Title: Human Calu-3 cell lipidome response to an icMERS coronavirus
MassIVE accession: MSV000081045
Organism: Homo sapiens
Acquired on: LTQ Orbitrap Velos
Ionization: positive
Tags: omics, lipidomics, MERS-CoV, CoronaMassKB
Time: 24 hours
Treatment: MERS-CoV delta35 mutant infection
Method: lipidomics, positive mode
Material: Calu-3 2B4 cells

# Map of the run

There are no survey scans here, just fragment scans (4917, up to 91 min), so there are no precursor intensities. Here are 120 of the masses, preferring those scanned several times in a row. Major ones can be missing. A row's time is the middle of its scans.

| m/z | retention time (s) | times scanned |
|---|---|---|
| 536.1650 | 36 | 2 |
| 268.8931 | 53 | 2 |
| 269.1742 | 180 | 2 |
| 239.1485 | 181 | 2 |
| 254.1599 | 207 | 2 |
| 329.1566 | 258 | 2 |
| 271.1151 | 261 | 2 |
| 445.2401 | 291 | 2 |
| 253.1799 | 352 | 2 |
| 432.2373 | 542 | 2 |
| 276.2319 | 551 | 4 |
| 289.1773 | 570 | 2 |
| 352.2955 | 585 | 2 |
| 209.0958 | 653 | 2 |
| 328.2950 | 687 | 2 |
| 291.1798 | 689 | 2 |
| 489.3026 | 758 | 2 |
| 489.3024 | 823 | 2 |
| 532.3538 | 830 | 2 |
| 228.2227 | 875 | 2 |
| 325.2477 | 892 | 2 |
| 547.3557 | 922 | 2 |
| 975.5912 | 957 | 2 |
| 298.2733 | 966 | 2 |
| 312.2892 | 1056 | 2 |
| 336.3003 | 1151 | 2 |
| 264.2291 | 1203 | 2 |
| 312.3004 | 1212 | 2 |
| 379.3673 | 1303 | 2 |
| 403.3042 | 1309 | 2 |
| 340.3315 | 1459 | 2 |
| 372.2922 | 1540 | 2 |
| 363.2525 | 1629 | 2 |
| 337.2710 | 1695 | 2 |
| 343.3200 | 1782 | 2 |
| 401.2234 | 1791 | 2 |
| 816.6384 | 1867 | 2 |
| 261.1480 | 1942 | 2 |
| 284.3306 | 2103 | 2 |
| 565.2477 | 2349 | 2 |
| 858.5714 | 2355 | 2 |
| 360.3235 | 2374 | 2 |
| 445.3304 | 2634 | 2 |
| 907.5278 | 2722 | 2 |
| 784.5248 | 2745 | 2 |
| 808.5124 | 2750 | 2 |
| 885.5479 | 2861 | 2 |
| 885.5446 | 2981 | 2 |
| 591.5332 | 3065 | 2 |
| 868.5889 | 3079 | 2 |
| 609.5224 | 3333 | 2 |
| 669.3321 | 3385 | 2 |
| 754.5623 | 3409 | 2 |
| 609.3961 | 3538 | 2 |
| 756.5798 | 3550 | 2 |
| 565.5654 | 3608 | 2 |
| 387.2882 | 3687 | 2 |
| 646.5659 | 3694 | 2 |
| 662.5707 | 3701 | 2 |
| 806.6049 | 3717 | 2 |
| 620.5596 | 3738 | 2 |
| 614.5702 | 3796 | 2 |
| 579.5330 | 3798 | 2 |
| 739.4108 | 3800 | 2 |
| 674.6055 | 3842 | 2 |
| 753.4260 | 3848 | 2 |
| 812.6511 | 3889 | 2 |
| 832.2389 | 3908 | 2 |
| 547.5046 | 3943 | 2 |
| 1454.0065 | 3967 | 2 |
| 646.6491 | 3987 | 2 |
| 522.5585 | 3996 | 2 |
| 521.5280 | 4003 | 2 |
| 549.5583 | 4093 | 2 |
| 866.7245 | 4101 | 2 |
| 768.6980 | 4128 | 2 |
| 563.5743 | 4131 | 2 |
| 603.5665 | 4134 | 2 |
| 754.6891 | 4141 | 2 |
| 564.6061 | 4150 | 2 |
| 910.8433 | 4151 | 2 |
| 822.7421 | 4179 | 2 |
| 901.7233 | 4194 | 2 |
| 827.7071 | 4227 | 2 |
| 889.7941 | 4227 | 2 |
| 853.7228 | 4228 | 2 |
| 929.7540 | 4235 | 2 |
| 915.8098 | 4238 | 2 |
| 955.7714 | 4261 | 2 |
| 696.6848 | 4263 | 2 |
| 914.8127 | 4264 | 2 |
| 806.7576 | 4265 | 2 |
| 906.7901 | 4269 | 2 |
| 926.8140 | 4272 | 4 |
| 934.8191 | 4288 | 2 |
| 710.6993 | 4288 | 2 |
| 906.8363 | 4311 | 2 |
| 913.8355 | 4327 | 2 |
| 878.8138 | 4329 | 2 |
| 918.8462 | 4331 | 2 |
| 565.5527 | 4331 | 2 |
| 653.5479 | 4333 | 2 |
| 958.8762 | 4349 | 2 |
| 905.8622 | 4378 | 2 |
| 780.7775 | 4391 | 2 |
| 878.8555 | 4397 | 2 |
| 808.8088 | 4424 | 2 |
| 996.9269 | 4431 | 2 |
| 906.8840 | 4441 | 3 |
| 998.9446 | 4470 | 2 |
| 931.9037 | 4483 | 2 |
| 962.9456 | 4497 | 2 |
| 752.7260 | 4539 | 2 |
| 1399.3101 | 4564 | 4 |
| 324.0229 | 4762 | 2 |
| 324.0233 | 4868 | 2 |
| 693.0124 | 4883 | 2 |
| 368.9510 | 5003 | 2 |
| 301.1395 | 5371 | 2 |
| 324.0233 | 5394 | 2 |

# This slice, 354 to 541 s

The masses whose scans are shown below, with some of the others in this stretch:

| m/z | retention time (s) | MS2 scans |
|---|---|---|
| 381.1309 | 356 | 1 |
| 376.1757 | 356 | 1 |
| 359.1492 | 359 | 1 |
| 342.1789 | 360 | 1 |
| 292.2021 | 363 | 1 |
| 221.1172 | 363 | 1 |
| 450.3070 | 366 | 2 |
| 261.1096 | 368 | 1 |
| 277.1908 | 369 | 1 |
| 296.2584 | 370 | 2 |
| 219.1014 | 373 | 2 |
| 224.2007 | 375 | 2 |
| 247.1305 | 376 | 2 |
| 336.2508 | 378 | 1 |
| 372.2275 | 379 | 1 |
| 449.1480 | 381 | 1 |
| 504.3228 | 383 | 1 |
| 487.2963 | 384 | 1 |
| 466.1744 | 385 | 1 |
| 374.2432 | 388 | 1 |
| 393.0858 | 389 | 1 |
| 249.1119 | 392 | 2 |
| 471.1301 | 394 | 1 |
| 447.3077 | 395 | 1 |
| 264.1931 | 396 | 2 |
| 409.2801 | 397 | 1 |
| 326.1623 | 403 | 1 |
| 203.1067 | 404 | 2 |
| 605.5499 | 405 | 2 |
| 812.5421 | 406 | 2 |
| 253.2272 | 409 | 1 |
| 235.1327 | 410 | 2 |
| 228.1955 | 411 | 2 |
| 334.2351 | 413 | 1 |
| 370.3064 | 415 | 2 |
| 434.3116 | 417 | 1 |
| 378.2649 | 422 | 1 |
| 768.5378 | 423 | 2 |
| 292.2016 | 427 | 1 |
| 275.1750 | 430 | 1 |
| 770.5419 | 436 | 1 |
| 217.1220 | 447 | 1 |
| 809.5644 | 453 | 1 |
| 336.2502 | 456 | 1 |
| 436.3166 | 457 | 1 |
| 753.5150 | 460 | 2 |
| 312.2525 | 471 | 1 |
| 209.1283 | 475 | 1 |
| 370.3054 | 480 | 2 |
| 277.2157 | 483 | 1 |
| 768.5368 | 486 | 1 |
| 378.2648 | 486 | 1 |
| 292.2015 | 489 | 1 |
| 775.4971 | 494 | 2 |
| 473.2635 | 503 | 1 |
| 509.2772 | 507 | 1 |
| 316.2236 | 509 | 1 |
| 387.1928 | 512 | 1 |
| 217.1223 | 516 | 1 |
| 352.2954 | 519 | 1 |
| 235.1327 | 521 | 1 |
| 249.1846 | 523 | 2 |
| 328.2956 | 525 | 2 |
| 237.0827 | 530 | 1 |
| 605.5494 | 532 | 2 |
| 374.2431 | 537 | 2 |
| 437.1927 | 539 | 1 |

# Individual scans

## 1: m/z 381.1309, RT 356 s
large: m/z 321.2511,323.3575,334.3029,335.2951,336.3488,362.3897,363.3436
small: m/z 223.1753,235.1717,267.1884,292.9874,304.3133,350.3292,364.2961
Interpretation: Best ion formula, uncertain: C20H22NaO6+. A better scan would help confirm this. Much of the strong signal is not assigned to this ion.

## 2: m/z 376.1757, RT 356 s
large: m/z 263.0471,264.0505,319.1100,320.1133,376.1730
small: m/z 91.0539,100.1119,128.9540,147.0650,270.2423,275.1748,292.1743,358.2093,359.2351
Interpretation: Best ion formula, uncertain: C20H26NO6+. A better scan would help confirm this.
Assigned peaks: 376.1730 C20H26NO6+ (precursor) | 320.1133 C16H18NO6+ loss of C4H8 | 264.0505 C12H10NO6+ | 100.1119 C6H14N+ | 91.0539 C7H7+

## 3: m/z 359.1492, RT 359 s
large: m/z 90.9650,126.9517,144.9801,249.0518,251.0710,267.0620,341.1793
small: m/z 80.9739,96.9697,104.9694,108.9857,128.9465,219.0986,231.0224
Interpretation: Best ion formula, uncertain: C20H23O6+. A better scan would help confirm this. Much of the strong signal is not assigned to this ion.

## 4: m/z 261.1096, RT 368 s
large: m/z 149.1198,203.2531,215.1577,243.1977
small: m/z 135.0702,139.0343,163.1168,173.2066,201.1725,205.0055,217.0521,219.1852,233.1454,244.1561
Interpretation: Ion formula C13H18NaO4+; adduct and structure open. Another ion of the same compound would help confirm this. Much of the strong signal is not assigned to this ion.

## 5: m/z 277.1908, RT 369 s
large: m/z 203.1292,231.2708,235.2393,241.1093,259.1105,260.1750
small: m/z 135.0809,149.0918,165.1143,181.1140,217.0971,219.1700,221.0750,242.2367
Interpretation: Best ion formula, uncertain: C16H25N2O2+. A better scan would help confirm this. Much of the strong signal is not assigned to this ion.

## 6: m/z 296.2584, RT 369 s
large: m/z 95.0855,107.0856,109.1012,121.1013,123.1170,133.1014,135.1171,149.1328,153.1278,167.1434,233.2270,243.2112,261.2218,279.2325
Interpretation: Ion formula C18H34NO2+; adduct and structure open.
Assigned peaks: 279.2325 C18H31O2+ loss of NH3 | 261.2218 C18H29O+ loss of H2O + NH3 | 243.2112 C18H27+ loss of 2 H2O + NH3 | 233.2270 C17H29+ loss of CH5NO2 | 167.1434 C11H19O+ | 153.1278 C10H17O+ | 149.1328 C11H17+ | 135.1171 C10H15+ | 133.1014 C10H13+ | 123.1170 C9H15+ | 121.1013 C9H13+ | 109.1012 C8H13+ | 107.0856 C8H11+ | 95.0855 C7H11+

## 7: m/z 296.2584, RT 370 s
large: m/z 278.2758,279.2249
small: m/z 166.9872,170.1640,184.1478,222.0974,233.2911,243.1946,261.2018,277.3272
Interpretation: Best ion formula, uncertain: C18H34NO2+. Much of the strong signal is not assigned to this ion.

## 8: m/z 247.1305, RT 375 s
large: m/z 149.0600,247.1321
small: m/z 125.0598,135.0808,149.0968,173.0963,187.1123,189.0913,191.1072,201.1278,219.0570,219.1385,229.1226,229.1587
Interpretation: Best ion formula, uncertain: C15H19O3+.
Assigned peaks: 247.1321 C15H19O3+ (precursor) | 229.1226 C15H17O2+ loss of H2O | 219.1385 C14H19O2+ loss of CO | 201.1278 C14H17O+ loss of CH2O2 | 191.1072 C12H15O2+ loss of C3H4O | 189.0913 C12H13O2+ loss of C3H6O | 187.1123 C13H15O+ loss of C2H4O2 | 173.0963 C12H13O+ loss of C3H6O2 | 149.0968 C10H13O+ loss of C5H6O2 | 149.0600 C9H9O2+ loss of C6H10O | 135.0808 C9H11O+ | 125.0598 C7H9O2+

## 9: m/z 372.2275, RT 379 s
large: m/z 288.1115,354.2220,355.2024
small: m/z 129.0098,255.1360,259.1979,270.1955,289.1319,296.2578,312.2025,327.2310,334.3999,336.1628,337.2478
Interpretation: Best ion formula, uncertain: C21H30N3O3+. Much of the strong signal is not assigned to this ion.

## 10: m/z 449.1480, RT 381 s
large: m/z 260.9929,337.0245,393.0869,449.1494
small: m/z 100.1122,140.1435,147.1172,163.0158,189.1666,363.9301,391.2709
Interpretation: Best ion formula, uncertain: C19H31O8P2+. A better scan would help confirm this.
Assigned peaks: 449.1494 C19H31O8P2+ (precursor) | 393.0869 C15H23O8P2+ loss of C4H8 | 337.0245 C11H15O8P2+ | 260.9929 C5H11O8P2+ | 147.1172 C11H15+
Chance of each structure for C19H30O8P2 [M+H]+: CC(C)(C)c1ccc(OP2(=O)OCC3(COP(=O)(O)OC3)CO2)c(C(C)(C)C)c1 0.32 | not listed 0.68

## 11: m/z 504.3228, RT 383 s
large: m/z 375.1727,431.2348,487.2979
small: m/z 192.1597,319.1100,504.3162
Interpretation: Best ion formula, uncertain: C29H47NO4P+.
Assigned peaks: 487.2979 C29H44O4P+ loss of NH3 | 431.2348 C25H36O4P+ loss of C4H11N | 375.1727 C21H28O4P+ | 319.1100 C17H20O4P+
Chance of each structure for C29H43O4P [M+NH4]+: CC(C)(C)c1cc2c(c(C(C)(C)C)c1)OP(=O)(O)Oc1c(cc(C(C)(C)C)cc1C(C)(C)C)C2 0.47 | not listed 0.53

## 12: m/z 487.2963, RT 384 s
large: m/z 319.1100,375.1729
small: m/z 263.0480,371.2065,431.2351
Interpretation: Tentatively CC(C)(C)c1cc2c(c(C(C)(C)C)c1)OP(=O)(O)Oc1c(cc(C(C)(C)C)cc1C(C)(C)C)C2 (C29H43O4P, [M+H]+). Likely class: Organic phosphoric acids and derivatives.
Assigned peaks: 431.2351 C25H36O4P+ loss of C4H8 | 375.1729 C21H28O4P+ | 319.1100 C17H20O4P+
Chance of each structure for C29H43O4P [M+H]+: CC(C)(C)c1cc2c(c(C(C)(C)C)c1)OP(=O)(O)Oc1c(cc(C(C)(C)C)cc1C(C)(C)C)C2 0.54 | CC(C)(C)c1ccc2c(C(C)(C)C)c1Cc1c(C(C)(C)C)ccc(c1C(C)(C)C)OP(=O)(O)O2 0.04 | COP1(=O)Oc2c(cc(C(C)(C)C)cc2C(C)(C)C)-c2cc(C(C)(C)C)cc(C(C)(C)C)c2O1 0.04 | CC(C)(C)c1cc2c(c(C(C)(C)C)c1)Cc1c(cc(C(C)(C)C)cc1C(C)(C)C)OP(=O)(O)O2 0.04 | not listed 0.34

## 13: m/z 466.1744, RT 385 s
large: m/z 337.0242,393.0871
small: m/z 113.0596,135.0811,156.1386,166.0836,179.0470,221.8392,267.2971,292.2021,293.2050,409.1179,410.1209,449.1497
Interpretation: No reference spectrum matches. Formula: undetermined. By mass alone: 156.1386 C9H18NO+.

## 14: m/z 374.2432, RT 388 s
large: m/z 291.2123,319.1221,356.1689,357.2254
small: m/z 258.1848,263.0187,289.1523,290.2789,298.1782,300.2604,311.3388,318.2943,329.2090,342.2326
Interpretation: Best ion formula, uncertain: C21H32N3O3+. Another ion of the same compound would help confirm this. Much of the strong signal is not assigned to this ion.

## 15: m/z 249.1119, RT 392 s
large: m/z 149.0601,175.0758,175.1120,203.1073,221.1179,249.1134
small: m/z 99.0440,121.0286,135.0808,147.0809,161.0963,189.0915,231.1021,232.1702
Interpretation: Ion formula C14H17O4+; adduct and structure open.
Assigned peaks: 249.1134 C14H17O4+ (precursor) | 231.1021 C14H15O3+ loss of H2O | 221.1179 C13H17O3+ loss of CO | 203.1073 C13H15O2+ loss of CH2O2 | 189.0915 C12H13O2+ loss of C2H4O2 | 175.1120 C12H15O+ loss of C2H2O3 | 175.0758 C11H11O2+ loss of C3H6O2 | 149.0601 C9H9O2+ | 135.0808 C9H11O+ | 121.0286 C7H5O2+ | 99.0440 C5H7O2+

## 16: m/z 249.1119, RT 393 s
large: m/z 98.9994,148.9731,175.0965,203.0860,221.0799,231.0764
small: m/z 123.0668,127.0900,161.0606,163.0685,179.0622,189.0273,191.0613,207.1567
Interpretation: Ion formula C14H17O4+; adduct and structure open. A better scan would help confirm this. Much of the strong signal is not assigned to this ion.

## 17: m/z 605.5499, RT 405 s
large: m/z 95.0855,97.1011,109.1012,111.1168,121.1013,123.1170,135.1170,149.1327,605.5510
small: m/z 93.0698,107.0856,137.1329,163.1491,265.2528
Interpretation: Ion formula C39H73O4+; adduct and structure open.
Assigned peaks: 605.5510 C39H73O4+ (precursor) | 265.2528 C18H33O+ | 163.1491 C12H19+ | 149.1327 C11H17+ | 137.1329 C10H17+ | 135.1170 C10H15+ | 123.1170 C9H15+ | 121.1013 C9H13+ | 111.1168 C8H15+ | 109.1012 C8H13+ | 107.0856 C8H11+ | 97.1011 C7H13+ | 95.0855 C7H11+ | 93.0698 C7H9+

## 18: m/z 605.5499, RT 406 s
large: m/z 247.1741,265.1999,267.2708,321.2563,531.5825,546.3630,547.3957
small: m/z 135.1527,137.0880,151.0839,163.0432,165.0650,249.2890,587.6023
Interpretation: Ion formula C39H73O4+; adduct and structure open. A better scan would help confirm this. Much of the strong signal is not assigned to this ion.

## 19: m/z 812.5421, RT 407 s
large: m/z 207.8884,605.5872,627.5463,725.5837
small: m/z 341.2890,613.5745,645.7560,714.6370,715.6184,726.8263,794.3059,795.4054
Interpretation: Best ion formula, uncertain: C44H79NO10P+. Likely class: Glycerophospholipids. A better scan would help confirm this.
Assigned peaks: 627.5463 C38H76O4P+ | 605.5872 C40H77O3+

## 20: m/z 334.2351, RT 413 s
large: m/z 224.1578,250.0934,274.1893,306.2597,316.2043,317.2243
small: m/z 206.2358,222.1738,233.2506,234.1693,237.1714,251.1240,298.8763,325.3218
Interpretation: Ion formula C18H33NNaO3+; adduct and structure open. Another ion of the same compound would help confirm this. Much of the strong signal is not assigned to this ion.

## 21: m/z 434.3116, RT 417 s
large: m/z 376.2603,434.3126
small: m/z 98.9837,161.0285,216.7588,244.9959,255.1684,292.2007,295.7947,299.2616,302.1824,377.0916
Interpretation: C23H40N5O3+; most likely C23H39N5O3 as [M+H]+. No structure assigned. A better scan would help confirm this.
Assigned peaks: 434.3126 C23H40N5O3+ (precursor) | 376.2603 C21H34N3O3+ loss of C2H6N2

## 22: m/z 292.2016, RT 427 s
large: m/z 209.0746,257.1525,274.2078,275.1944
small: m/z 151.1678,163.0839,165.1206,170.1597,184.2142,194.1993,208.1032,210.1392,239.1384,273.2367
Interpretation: Best ion formula, uncertain: C16H26N3O2+. A better scan would help confirm this. Much of the strong signal is not assigned to this ion.

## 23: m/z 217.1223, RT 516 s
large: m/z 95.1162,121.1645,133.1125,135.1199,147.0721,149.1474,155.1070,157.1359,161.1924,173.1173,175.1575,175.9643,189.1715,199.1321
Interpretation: Ion formula C14H17O2+; adduct and structure open. A better scan would help confirm this. Much of the strong signal is not assigned to this ion.

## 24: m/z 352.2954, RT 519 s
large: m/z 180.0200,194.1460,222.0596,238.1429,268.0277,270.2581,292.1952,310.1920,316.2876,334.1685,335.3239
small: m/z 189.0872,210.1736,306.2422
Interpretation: Best ion formula, uncertain: C20H38N3O2+. A better scan would help confirm this. Much of the strong signal is not assigned to this ion.

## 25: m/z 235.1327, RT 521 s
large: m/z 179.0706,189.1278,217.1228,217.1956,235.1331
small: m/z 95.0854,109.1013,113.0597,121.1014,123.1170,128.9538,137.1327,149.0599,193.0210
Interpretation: C14H19O3+; most likely C14H18O3 as [M+H]+. No structure assigned.
Assigned peaks: 235.1331 C14H19O3+ (precursor) | 217.1228 C14H17O2+ loss of H2O | 189.1278 C13H17O+ loss of CH2O2 | 179.0706 C10H11O3+ loss of C4H8 | 149.0599 C9H9O2+ loss of C5H10O | 137.1327 C10H17+ loss of C4H2O3 | 123.1170 C9H15+ | 121.1014 C9H13+ | 113.0597 C6H9O2+ | 109.1013 C8H13+ | 95.0854 C7H11+

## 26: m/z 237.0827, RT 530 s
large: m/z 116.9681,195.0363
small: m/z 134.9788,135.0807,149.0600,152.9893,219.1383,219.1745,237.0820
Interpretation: Likely inorganic or metal-containing ion.

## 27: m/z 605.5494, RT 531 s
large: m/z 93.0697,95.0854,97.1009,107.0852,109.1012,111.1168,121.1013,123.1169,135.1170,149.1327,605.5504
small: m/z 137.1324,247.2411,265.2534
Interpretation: C39H73O4+; most likely C39H74O5 as [M+H-H2O]+. No structure assigned.
Assigned peaks: 605.5504 C39H73O4+ (precursor) | 265.2534 C18H33O+ | 149.1327 C11H17+ | 137.1324 C10H17+ | 135.1170 C10H15+ | 123.1169 C9H15+ | 121.1013 C9H13+ | 111.1168 C8H15+ | 109.1012 C8H13+ | 107.0852 C8H11+ | 97.1009 C7H13+ | 95.0854 C7H11+ | 93.0697 C7H9+

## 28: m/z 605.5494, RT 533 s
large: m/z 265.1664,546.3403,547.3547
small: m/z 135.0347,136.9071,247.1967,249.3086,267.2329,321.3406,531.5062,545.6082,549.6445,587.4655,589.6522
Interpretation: Ion formula C39H73O4+; adduct and structure open. A better scan would help confirm this. Much of the strong signal is not assigned to this ion.

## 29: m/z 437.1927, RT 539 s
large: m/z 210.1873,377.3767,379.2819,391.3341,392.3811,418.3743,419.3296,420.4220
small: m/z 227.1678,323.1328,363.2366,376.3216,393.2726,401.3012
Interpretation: Best ion formula, uncertain: C24H30NaO6+. A better scan would help confirm this.

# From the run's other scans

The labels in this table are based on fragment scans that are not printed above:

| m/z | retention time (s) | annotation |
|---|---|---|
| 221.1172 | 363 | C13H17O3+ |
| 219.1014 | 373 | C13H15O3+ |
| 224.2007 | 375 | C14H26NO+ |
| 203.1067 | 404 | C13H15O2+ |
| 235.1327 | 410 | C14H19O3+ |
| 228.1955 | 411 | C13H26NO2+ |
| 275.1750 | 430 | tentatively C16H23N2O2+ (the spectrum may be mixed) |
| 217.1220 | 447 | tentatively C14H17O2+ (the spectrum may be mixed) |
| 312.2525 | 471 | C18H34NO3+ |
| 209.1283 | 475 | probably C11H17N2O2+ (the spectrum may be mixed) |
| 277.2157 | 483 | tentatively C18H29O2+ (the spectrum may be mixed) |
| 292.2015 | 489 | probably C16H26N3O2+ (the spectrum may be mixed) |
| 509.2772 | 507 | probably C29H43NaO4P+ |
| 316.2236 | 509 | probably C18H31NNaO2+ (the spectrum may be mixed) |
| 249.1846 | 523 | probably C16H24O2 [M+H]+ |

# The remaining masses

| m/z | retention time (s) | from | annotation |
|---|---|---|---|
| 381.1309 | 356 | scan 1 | tentatively C20H22NaO6+ (the spectrum may be mixed) |
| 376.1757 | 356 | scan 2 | tentatively C20H26NO6+ |
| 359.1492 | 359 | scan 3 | tentatively C20H23O6+ (the spectrum may be mixed) |
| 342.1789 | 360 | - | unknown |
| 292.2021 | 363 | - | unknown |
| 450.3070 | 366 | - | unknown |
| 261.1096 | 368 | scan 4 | probably C13H18NaO4+ (the spectrum may be mixed) |
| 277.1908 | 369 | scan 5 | tentatively C16H25N2O2+ (the spectrum may be mixed) |
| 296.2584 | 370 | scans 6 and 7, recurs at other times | C18H34NO2+ (perhaps background, or a peak's tail) |
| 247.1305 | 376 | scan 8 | tentatively C15H19O3+ |
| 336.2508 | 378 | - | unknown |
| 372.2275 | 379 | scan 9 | tentatively C21H30N3O3+ (the spectrum may be mixed) |
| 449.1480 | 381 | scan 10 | tentatively C19H31O8P2+ |
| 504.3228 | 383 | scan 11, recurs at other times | tentatively C29H47NO4P+ (perhaps background, or a peak's tail) |
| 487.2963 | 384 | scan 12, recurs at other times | tentatively CC(C)(C)c1cc2c(c(C(C)(C)C)c1)OP(=O)(O)Oc1c(cc(C(C)(C)C)cc1C(C)(C)C)C2, C29H43O4P [M+H]+, usually a lab contaminant (perhaps background, or a peak's tail) |
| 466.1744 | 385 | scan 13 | unknown |
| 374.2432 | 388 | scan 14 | tentatively C21H32N3O3+ (the spectrum may be mixed) |
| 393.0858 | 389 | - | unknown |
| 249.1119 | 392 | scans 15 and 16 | C14H17O4+ |
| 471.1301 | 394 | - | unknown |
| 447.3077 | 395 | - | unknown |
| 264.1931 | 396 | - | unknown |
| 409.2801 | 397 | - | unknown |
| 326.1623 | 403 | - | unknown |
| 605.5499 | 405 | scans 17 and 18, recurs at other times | C39H73O4+ (perhaps background, or a peak's tail) |
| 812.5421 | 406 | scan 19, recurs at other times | tentatively C44H79NO10P+ (perhaps background, or a peak's tail) |
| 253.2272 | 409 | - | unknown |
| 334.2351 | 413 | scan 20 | probably C18H33NNaO3+ (the spectrum may be mixed) |
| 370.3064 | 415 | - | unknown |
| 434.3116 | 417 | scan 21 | probably C23H39N5O3 [M+H]+ |
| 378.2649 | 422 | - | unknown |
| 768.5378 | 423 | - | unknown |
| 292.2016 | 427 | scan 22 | tentatively C16H26N3O2+ (the spectrum may be mixed) |
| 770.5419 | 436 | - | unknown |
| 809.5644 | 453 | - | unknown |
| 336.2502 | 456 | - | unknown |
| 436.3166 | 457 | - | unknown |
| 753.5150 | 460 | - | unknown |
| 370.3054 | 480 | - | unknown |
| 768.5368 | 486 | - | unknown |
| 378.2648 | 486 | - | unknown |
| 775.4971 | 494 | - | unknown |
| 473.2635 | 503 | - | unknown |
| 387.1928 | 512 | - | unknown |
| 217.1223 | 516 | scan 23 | probably C14H17O2+ (the spectrum may be mixed) |
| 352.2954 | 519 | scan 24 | tentatively C20H38N3O2+ (the spectrum may be mixed) |
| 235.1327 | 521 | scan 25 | probably C14H18O3 [M+H]+ |
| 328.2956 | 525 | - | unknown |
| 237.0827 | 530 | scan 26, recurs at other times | probably an inorganic or metal-containing ion (perhaps background, or a peak's tail) |
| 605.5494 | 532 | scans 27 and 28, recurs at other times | probably C39H74O5 [M+H-H2O]+ (perhaps background, or a peak's tail) |
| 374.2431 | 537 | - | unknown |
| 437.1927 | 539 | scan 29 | tentatively C24H30NaO6+ |